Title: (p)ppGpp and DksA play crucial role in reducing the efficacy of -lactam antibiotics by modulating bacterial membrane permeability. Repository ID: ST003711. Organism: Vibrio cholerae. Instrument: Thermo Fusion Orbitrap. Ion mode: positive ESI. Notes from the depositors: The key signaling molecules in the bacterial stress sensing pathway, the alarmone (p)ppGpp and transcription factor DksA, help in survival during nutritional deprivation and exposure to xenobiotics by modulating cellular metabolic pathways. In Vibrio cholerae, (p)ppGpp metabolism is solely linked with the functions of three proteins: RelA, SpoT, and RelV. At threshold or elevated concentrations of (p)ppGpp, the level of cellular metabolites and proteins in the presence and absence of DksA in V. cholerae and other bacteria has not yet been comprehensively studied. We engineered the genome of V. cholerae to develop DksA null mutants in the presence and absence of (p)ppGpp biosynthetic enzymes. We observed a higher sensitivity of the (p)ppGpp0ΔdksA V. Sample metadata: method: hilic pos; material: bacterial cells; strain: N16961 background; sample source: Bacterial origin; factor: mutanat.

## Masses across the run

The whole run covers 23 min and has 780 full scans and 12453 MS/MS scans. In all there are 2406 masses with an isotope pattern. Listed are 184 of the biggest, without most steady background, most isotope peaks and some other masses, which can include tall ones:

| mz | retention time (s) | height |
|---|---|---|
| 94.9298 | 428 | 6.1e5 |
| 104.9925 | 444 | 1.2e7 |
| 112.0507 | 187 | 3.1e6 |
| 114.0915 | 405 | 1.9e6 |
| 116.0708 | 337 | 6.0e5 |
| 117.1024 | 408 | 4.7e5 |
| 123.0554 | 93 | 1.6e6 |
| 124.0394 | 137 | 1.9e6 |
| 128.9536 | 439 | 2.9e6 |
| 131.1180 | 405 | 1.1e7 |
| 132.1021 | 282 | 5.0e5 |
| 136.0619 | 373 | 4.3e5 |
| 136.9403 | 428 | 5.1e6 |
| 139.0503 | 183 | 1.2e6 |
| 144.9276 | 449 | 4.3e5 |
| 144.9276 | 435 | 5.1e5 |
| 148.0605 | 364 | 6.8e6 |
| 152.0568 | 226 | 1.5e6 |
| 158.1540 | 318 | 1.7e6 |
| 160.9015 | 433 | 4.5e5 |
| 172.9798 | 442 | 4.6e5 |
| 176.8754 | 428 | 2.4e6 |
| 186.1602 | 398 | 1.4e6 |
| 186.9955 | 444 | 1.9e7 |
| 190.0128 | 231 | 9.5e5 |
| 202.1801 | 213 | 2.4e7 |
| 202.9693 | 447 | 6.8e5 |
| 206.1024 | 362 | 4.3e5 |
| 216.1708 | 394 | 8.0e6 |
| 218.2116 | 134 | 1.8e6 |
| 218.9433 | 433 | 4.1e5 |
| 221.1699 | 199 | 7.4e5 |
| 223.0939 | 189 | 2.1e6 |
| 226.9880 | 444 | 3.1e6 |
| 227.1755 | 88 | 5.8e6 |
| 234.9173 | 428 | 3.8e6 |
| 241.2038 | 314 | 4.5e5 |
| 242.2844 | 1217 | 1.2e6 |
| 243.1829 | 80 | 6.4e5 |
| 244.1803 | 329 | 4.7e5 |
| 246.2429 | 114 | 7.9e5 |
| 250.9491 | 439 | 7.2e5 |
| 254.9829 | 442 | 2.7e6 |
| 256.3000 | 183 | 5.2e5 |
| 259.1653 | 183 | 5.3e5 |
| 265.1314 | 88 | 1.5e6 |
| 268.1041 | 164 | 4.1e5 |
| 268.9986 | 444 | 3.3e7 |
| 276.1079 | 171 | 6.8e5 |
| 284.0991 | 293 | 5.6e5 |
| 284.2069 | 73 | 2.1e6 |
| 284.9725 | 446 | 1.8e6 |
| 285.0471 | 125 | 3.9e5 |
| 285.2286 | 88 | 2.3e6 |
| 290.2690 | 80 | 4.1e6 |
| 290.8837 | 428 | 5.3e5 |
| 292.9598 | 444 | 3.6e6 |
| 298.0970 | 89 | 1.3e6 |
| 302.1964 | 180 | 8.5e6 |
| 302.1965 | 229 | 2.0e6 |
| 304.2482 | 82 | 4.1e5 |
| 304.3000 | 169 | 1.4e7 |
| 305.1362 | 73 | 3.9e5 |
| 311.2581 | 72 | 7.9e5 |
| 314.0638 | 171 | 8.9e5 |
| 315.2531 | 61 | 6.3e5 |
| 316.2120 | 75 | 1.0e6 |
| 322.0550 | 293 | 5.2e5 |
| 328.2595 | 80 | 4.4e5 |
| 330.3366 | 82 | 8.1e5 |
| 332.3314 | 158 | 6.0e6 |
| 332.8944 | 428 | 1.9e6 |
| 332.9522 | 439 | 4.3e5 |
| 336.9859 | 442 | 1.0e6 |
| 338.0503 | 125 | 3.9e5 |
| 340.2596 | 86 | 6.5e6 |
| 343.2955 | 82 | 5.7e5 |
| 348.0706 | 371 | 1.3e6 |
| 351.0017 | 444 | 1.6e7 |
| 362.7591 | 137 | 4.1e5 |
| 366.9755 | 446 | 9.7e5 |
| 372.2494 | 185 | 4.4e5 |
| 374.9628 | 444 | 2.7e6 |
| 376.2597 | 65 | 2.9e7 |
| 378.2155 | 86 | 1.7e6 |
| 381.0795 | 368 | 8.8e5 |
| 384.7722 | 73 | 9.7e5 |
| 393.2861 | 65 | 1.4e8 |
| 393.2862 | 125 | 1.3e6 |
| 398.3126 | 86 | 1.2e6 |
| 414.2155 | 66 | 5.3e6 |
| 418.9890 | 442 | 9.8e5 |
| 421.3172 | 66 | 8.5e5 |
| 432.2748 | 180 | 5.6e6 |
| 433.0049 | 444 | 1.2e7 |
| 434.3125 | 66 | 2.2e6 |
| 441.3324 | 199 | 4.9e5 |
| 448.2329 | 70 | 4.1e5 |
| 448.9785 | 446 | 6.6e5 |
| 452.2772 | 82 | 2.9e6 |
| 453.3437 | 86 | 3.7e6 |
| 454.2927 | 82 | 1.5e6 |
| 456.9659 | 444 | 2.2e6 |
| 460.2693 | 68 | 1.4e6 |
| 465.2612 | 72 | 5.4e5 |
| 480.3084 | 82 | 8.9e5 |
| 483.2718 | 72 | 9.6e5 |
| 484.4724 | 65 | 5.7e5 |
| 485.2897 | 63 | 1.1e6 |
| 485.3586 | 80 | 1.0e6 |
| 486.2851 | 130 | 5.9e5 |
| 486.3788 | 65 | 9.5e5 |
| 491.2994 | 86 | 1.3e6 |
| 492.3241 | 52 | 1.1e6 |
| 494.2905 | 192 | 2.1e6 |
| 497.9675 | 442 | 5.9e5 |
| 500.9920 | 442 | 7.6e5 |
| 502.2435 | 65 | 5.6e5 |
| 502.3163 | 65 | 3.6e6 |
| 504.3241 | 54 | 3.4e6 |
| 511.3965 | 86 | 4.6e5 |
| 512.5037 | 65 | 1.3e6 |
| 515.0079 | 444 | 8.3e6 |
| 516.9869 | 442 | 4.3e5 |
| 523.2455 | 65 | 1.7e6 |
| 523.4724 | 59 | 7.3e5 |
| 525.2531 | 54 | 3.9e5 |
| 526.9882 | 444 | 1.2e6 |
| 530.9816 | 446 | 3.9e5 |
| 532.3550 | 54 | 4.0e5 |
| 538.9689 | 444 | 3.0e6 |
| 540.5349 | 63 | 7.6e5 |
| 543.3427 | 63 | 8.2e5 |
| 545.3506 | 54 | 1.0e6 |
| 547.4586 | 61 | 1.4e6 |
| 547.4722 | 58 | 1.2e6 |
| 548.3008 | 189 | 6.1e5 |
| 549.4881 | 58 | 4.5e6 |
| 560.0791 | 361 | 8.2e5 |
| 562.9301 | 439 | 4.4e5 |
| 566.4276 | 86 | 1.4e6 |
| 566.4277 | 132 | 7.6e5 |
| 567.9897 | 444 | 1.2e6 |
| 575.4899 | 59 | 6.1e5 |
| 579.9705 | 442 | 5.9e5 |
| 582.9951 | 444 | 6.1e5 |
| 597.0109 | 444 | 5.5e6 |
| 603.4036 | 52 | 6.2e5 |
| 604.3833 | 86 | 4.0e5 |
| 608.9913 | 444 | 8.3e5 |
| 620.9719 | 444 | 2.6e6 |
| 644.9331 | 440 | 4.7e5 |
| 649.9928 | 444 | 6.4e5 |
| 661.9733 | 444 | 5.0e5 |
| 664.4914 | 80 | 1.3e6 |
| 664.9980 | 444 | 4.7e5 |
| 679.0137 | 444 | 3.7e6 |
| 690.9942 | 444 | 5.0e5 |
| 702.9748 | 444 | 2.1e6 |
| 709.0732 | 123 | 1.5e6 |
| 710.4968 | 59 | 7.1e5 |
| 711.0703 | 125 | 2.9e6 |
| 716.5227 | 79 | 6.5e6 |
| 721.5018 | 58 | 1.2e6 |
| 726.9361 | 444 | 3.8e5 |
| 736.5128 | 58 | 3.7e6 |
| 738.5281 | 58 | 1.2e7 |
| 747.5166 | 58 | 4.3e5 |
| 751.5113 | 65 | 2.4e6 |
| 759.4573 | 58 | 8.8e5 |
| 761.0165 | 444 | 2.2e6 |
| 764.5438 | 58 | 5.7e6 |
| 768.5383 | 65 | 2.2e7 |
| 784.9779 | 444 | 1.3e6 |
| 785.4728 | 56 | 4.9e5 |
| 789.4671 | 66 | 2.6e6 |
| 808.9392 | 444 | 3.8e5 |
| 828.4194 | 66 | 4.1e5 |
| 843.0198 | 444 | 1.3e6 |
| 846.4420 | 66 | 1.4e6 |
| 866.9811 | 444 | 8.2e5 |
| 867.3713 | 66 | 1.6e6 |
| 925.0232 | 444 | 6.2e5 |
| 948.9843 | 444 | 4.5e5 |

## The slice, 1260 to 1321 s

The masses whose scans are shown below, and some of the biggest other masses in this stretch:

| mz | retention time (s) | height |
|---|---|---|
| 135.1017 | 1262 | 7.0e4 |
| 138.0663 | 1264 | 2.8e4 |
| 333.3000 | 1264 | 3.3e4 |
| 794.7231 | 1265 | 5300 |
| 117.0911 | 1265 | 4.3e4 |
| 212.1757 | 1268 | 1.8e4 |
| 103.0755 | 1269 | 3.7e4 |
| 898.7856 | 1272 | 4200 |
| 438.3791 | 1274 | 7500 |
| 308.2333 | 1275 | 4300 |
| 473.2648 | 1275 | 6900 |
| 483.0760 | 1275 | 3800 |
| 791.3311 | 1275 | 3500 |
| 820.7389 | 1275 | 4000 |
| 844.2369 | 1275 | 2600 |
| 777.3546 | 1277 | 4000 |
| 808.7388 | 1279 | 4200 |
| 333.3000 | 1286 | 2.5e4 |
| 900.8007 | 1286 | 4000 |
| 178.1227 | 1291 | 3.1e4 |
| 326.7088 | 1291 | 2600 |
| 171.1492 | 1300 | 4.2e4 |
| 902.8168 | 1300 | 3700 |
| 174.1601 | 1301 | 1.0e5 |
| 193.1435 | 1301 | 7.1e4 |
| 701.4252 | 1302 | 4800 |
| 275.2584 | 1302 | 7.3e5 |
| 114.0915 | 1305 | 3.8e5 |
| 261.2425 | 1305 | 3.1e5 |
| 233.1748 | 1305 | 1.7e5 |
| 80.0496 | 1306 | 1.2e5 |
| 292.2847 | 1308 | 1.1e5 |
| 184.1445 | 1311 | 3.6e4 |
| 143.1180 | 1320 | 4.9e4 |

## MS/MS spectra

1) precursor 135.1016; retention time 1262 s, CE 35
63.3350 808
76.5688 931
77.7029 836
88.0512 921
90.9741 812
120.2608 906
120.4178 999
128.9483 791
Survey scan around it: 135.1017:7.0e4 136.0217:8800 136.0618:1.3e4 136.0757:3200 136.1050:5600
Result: Tentative composition C6H15O3+. Much of the strong signal is not assigned to this ion.

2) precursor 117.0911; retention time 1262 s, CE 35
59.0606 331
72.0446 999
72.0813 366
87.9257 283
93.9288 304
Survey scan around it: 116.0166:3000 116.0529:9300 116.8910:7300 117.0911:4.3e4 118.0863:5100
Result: Likely formula C6H12O2 ([M+H]+, ion C6H13O2+). Much of the strong signal is not assigned to this ion.

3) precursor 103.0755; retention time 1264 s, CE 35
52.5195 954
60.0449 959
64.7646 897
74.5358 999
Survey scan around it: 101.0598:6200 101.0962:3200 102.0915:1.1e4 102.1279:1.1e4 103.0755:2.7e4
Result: Ion formula C5H11O2+; adduct and structure open. A better scan would help confirm this. Much of the strong signal is not assigned to this ion.

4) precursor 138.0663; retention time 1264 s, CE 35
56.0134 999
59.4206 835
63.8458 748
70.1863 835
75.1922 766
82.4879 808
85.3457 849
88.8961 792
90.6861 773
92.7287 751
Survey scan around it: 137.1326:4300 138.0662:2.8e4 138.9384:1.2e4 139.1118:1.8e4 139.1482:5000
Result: Ion formula C6H8N3O+; adduct and structure open. A better scan would help confirm this. Much of the strong signal is not assigned to this ion.

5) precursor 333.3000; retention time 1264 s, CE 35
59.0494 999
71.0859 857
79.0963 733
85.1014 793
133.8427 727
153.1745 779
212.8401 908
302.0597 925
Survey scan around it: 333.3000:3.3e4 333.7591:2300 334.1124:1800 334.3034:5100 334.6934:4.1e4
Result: Fragment formulas: 85.1014 C6H13+, 71.0859 C5H11+, 59.0494 C3H7O+. Tentative composition C19H41O4+. Much of the strong signal is not assigned to this ion.

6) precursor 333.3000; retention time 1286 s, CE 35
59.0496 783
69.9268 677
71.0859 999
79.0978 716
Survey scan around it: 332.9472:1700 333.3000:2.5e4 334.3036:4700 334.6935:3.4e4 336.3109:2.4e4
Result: Assigned ions: 71.0859 C5H11+, 59.0496 C3H7O+. Ion formula C19H41O4+; adduct and structure open.
Candidates for C19H40O4 [M+H]+, with the chance of each: 0.15 CC(COC(C)COC(C)C(C)C)OCC(C)OC(C)C(C)C | 0.03 CC(COCC(C)(C)C)OCC(C)OCC(C)OCC(C)(C)C | 0.03 CCC(C)COC(C)COC(C)COC(C)COC(C)C(C)C | 0.79 not listed

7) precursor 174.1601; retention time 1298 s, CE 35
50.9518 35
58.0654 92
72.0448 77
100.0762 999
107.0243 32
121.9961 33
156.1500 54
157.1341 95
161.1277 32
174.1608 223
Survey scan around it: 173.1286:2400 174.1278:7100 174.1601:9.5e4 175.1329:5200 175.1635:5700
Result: Peaks explained: 157.1341 C8H17N2O+, 100.0762 C5H10NO+. Ion formula C8H20N3O+; adduct and structure open.

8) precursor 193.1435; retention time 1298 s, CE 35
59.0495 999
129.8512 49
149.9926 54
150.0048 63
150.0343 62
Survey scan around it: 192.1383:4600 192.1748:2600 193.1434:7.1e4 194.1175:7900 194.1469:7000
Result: Ion formula C9H21O4+; adduct and structure open.

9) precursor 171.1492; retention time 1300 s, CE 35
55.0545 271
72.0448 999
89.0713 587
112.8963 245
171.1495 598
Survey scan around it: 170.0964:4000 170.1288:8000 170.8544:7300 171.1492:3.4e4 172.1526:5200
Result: Peaks explained: 89.0713 C3H9N2O+, 72.0448 C3H6NO+. Likely formula C9H18N2O ([M+H]+, ion C9H19N2O+).
Candidates for C9H18N2O [M+H]+, with the chance of each: 0.25 3-Cyclohexyl-1,1-dimethylurea, CN(C)C(=O)NC1CCCCC1 | 0.75 not listed

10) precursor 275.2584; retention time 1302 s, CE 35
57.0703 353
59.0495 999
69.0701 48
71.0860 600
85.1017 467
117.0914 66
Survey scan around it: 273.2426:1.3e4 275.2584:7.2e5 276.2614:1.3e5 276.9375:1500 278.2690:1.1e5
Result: Assigned ions: 85.1017 C6H13+, 71.0860 C5H11+, 59.0495 C3H7O+. Likely formula C16H34O3 ([M+H]+, ion C16H35O3+).
Candidates for C16H34O3 [M+H]+, with the chance of each: 0.11 1-(1-decoxypropan-2-yloxy)propan-2-ol, CCCCCCCCCCOCC(C)OCC(C)O | 0.08 CC(C)CCCC(C)CCOCC(C)OCC(C)O (in silico) | 0.81 not listed

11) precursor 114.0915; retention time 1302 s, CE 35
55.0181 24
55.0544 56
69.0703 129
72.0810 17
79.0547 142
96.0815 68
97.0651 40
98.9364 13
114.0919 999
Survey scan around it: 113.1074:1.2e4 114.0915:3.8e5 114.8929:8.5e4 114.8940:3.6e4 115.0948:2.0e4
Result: Assigned product ions: 79.0547 C6H7+, 69.0703 C5H9+. Ion formula C6H12NO+; adduct and structure open.

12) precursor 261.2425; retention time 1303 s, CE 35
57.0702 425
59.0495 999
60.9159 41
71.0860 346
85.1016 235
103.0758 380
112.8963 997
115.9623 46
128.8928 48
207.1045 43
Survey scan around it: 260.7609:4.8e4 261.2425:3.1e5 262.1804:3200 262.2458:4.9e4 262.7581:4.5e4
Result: Assigned ions: 103.0758 C5H11O2+, 59.0495 C3H7O+, 57.0702 C4H9+. Likely formula C15H32O3 ([M+H]+, ion C15H33O3+).
Candidates for C15H32O3 [M+H]+, with the chance of each: 0.45 1-[2-(2-methoxyethoxy)ethoxy]decane, CCCCCCCCCCOCCOCCOC | 0.55 not listed

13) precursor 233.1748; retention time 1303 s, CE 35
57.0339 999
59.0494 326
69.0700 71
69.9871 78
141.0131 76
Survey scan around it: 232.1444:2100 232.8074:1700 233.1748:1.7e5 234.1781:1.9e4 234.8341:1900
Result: Assigned ions: 69.0700 C5H9+, 59.0494 C3H7O+, 57.0339 C3H5O+. Ion formula C12H25O4+; adduct and structure open.
Candidates for C12H24O4 [M+H]+, with the chance of each: 0.04 3-[3-(3-prop-2-enoxypropoxy)propoxy]propan-1-ol, C=CCOCCCOCCCOCCCO | 0.04 CC=COC(C)COCC(C)OCC(C)O (in silico) | 0.04 3-(ethoxymethyl)-8-ethyl-1,4-dioxonan-6-ol, CCOCC1COCC(CC)CC(O)CO1 | 0.88 not listed

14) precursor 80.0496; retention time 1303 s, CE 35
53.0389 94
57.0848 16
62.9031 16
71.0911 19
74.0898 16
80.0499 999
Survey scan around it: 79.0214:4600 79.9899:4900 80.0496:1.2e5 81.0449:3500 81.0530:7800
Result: Ion formula C5H6N+; adduct and structure open.

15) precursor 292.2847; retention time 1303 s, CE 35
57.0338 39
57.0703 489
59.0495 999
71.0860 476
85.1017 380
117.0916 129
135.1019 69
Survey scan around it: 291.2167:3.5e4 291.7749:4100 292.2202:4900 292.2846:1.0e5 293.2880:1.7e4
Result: Peaks explained: 59.0495 C3H7O+, 57.0703 C4H9+. Likely formula C16H34O3 ([M+NH4]+, ion C16H38NO3+).

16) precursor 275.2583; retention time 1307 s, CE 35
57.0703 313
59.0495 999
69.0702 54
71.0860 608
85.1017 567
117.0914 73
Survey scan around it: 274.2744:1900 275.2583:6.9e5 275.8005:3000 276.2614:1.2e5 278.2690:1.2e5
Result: Peaks explained: 85.1017 C6H13+, 71.0860 C5H11+, 59.0495 C3H7O+. Likely formula C16H34O3 ([M+H]+, ion C16H35O3+).
Candidates for C16H34O3 [M+H]+, with the chance of each: 0.11 1-(1-decoxypropan-2-yloxy)propan-2-ol, CCCCCCCCCCOCC(C)OCC(C)O | 0.08 CC(C)CCCC(C)CCOCC(C)OCC(C)O (in silico) | 0.81 not listed

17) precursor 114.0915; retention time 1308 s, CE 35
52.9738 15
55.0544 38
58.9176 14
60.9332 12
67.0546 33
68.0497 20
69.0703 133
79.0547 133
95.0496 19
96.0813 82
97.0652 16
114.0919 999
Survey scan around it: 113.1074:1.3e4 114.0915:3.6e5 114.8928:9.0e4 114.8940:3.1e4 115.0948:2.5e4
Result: Fragments: 96.0813 C6H10N+, 79.0547 C6H7+, 69.0703 C5H9+, 68.0497 C4H6N+, 67.0546 C5H7+, 55.0544 C4H7+. Ion formula C6H12NO+; adduct and structure open.

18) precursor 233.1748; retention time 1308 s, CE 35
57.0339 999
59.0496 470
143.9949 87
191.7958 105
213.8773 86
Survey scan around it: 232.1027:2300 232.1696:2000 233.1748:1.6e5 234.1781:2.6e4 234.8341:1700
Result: Assigned product ions: 59.0496 C3H7O+, 57.0339 C3H5O+. Ion formula C12H25O4+; adduct and structure open.
Candidates, with the chance of each: 0.15 3-[3-(3-prop-2-enoxypropoxy)propoxy]propan-1-ol, C=CCOCCCOCCCOCCCO as [M+H]+ | 0.06 Tetrapropylene glycol, CC(O)COC(C)COC(C)COC(C)CO as [M+H-H2O]+ | 0.79 not listed

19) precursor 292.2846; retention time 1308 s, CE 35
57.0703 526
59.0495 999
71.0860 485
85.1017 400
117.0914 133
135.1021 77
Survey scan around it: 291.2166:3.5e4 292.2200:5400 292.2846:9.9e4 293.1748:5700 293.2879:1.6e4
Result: Fragment formulas: 59.0495 C3H7O+, 57.0703 C4H9+. Likely formula C16H34O3 ([M+NH4]+, ion C16H38NO3+).

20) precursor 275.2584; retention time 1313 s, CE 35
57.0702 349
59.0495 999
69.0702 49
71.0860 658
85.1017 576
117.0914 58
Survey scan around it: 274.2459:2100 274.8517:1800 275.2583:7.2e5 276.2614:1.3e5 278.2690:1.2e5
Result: Fragments: 71.0860 C5H11+, 59.0495 C3H7O+. Likely formula C16H34O3 ([M+H]+, ion C16H35O3+).
Candidates for C16H34O3 [M+H]+, with the chance of each: 0.11 1-(1-decoxypropan-2-yloxy)propan-2-ol, CCCCCCCCCCOCC(C)OCC(C)O | 0.08 CC(C)CCCC(C)CCOCC(C)OCC(C)O (in silico) | 0.81 not listed

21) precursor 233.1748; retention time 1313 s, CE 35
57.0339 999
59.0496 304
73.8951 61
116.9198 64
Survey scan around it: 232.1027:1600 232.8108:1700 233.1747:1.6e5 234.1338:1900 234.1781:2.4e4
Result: Peaks explained: 59.0496 C3H7O+, 57.0339 C3H5O+. Ion formula C12H25O4+; adduct and structure open.
Candidates, with the chance of each: 0.05 C=CCOCC(C)OCC(C)OCC(C)O as [M+H]+ | 0.05 Tetrapropylene glycol, CC(O)COC(C)COC(C)COC(C)CO as [M+H-H2O]+ | 0.90 not listed

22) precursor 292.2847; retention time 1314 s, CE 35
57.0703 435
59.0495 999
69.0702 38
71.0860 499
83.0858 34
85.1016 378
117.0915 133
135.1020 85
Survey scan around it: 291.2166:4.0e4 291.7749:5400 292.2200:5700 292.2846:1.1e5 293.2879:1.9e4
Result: Peaks explained: 135.1020 C6H15O3+, 117.0915 C6H13O2+, 85.1016 C6H13+, 71.0860 C5H11+, 59.0495 C3H7O+, 57.0703 C4H9+. Likely formula C16H34O3 ([M+NH4]+, ion C16H38NO3+).

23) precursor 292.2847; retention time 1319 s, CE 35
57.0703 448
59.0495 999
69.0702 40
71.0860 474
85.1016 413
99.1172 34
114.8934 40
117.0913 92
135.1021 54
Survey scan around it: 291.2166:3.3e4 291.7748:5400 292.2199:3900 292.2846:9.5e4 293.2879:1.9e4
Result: Assigned ions: 135.1021 C6H15O3+, 117.0913 C6H13O2+, 85.1016 C6H13+, 71.0860 C5H11+, 59.0495 C3H7O+, 57.0703 C4H9+. Likely formula C16H34O3 ([M+NH4]+, ion C16H38NO3+).

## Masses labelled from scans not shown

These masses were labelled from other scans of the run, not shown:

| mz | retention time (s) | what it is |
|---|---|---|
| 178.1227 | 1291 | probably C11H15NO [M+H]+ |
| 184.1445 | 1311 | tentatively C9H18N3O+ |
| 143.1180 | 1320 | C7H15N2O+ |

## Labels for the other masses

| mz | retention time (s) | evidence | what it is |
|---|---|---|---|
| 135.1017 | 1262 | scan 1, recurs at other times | tentatively C6H15O3+ (the spectrum may be mixed) (perhaps background, or a peak's tail) |
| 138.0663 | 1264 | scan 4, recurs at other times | probably C6H8N3O+ (the spectrum may be mixed) (perhaps background, or a peak's tail) |
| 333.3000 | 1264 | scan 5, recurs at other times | tentatively C19H41O4+ (the spectrum may be mixed) (perhaps background, or a peak's tail) |
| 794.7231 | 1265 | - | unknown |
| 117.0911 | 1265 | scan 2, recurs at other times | probably C6H12O2 [M+H]+ (the spectrum may be mixed) (perhaps background, or a peak's tail) |
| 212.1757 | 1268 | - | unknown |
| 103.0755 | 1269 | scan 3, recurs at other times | probably C5H11O2+ (the spectrum may be mixed) (perhaps background, or a peak's tail) |
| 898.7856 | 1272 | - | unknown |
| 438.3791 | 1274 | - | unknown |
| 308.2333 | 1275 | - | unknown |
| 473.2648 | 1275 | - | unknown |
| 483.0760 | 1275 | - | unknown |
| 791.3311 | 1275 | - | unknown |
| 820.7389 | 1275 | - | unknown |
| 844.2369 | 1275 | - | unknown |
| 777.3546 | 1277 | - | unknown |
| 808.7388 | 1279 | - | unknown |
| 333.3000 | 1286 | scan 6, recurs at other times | C19H41O4+ (perhaps background, or a peak's tail) |
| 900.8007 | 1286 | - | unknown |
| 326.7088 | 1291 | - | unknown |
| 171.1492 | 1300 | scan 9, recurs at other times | probably C9H18N2O [M+H]+ (perhaps background, or a peak's tail) |
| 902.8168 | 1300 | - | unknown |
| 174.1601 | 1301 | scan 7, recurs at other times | C8H20N3O+ (perhaps background, or a peak's tail) |
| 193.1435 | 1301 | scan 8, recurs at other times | C9H21O4+ (perhaps background, or a peak's tail) |
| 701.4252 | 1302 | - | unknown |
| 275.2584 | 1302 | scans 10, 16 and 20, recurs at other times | probably C16H34O3 [M+H]+ (perhaps background, or a peak's tail) |
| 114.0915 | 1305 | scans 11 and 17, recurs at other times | C6H12NO+ (perhaps background, or a peak's tail) |
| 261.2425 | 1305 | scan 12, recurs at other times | probably C15H32O3 [M+H]+ (perhaps background, or a peak's tail) |
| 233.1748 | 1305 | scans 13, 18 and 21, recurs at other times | C12H25O4+ (perhaps background, or a peak's tail) |
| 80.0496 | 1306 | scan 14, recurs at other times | C5H6N+ (perhaps background, or a peak's tail) |
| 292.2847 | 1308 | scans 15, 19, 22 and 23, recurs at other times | probably C16H34O3 [M+NH4]+ (perhaps background, or a peak's tail) |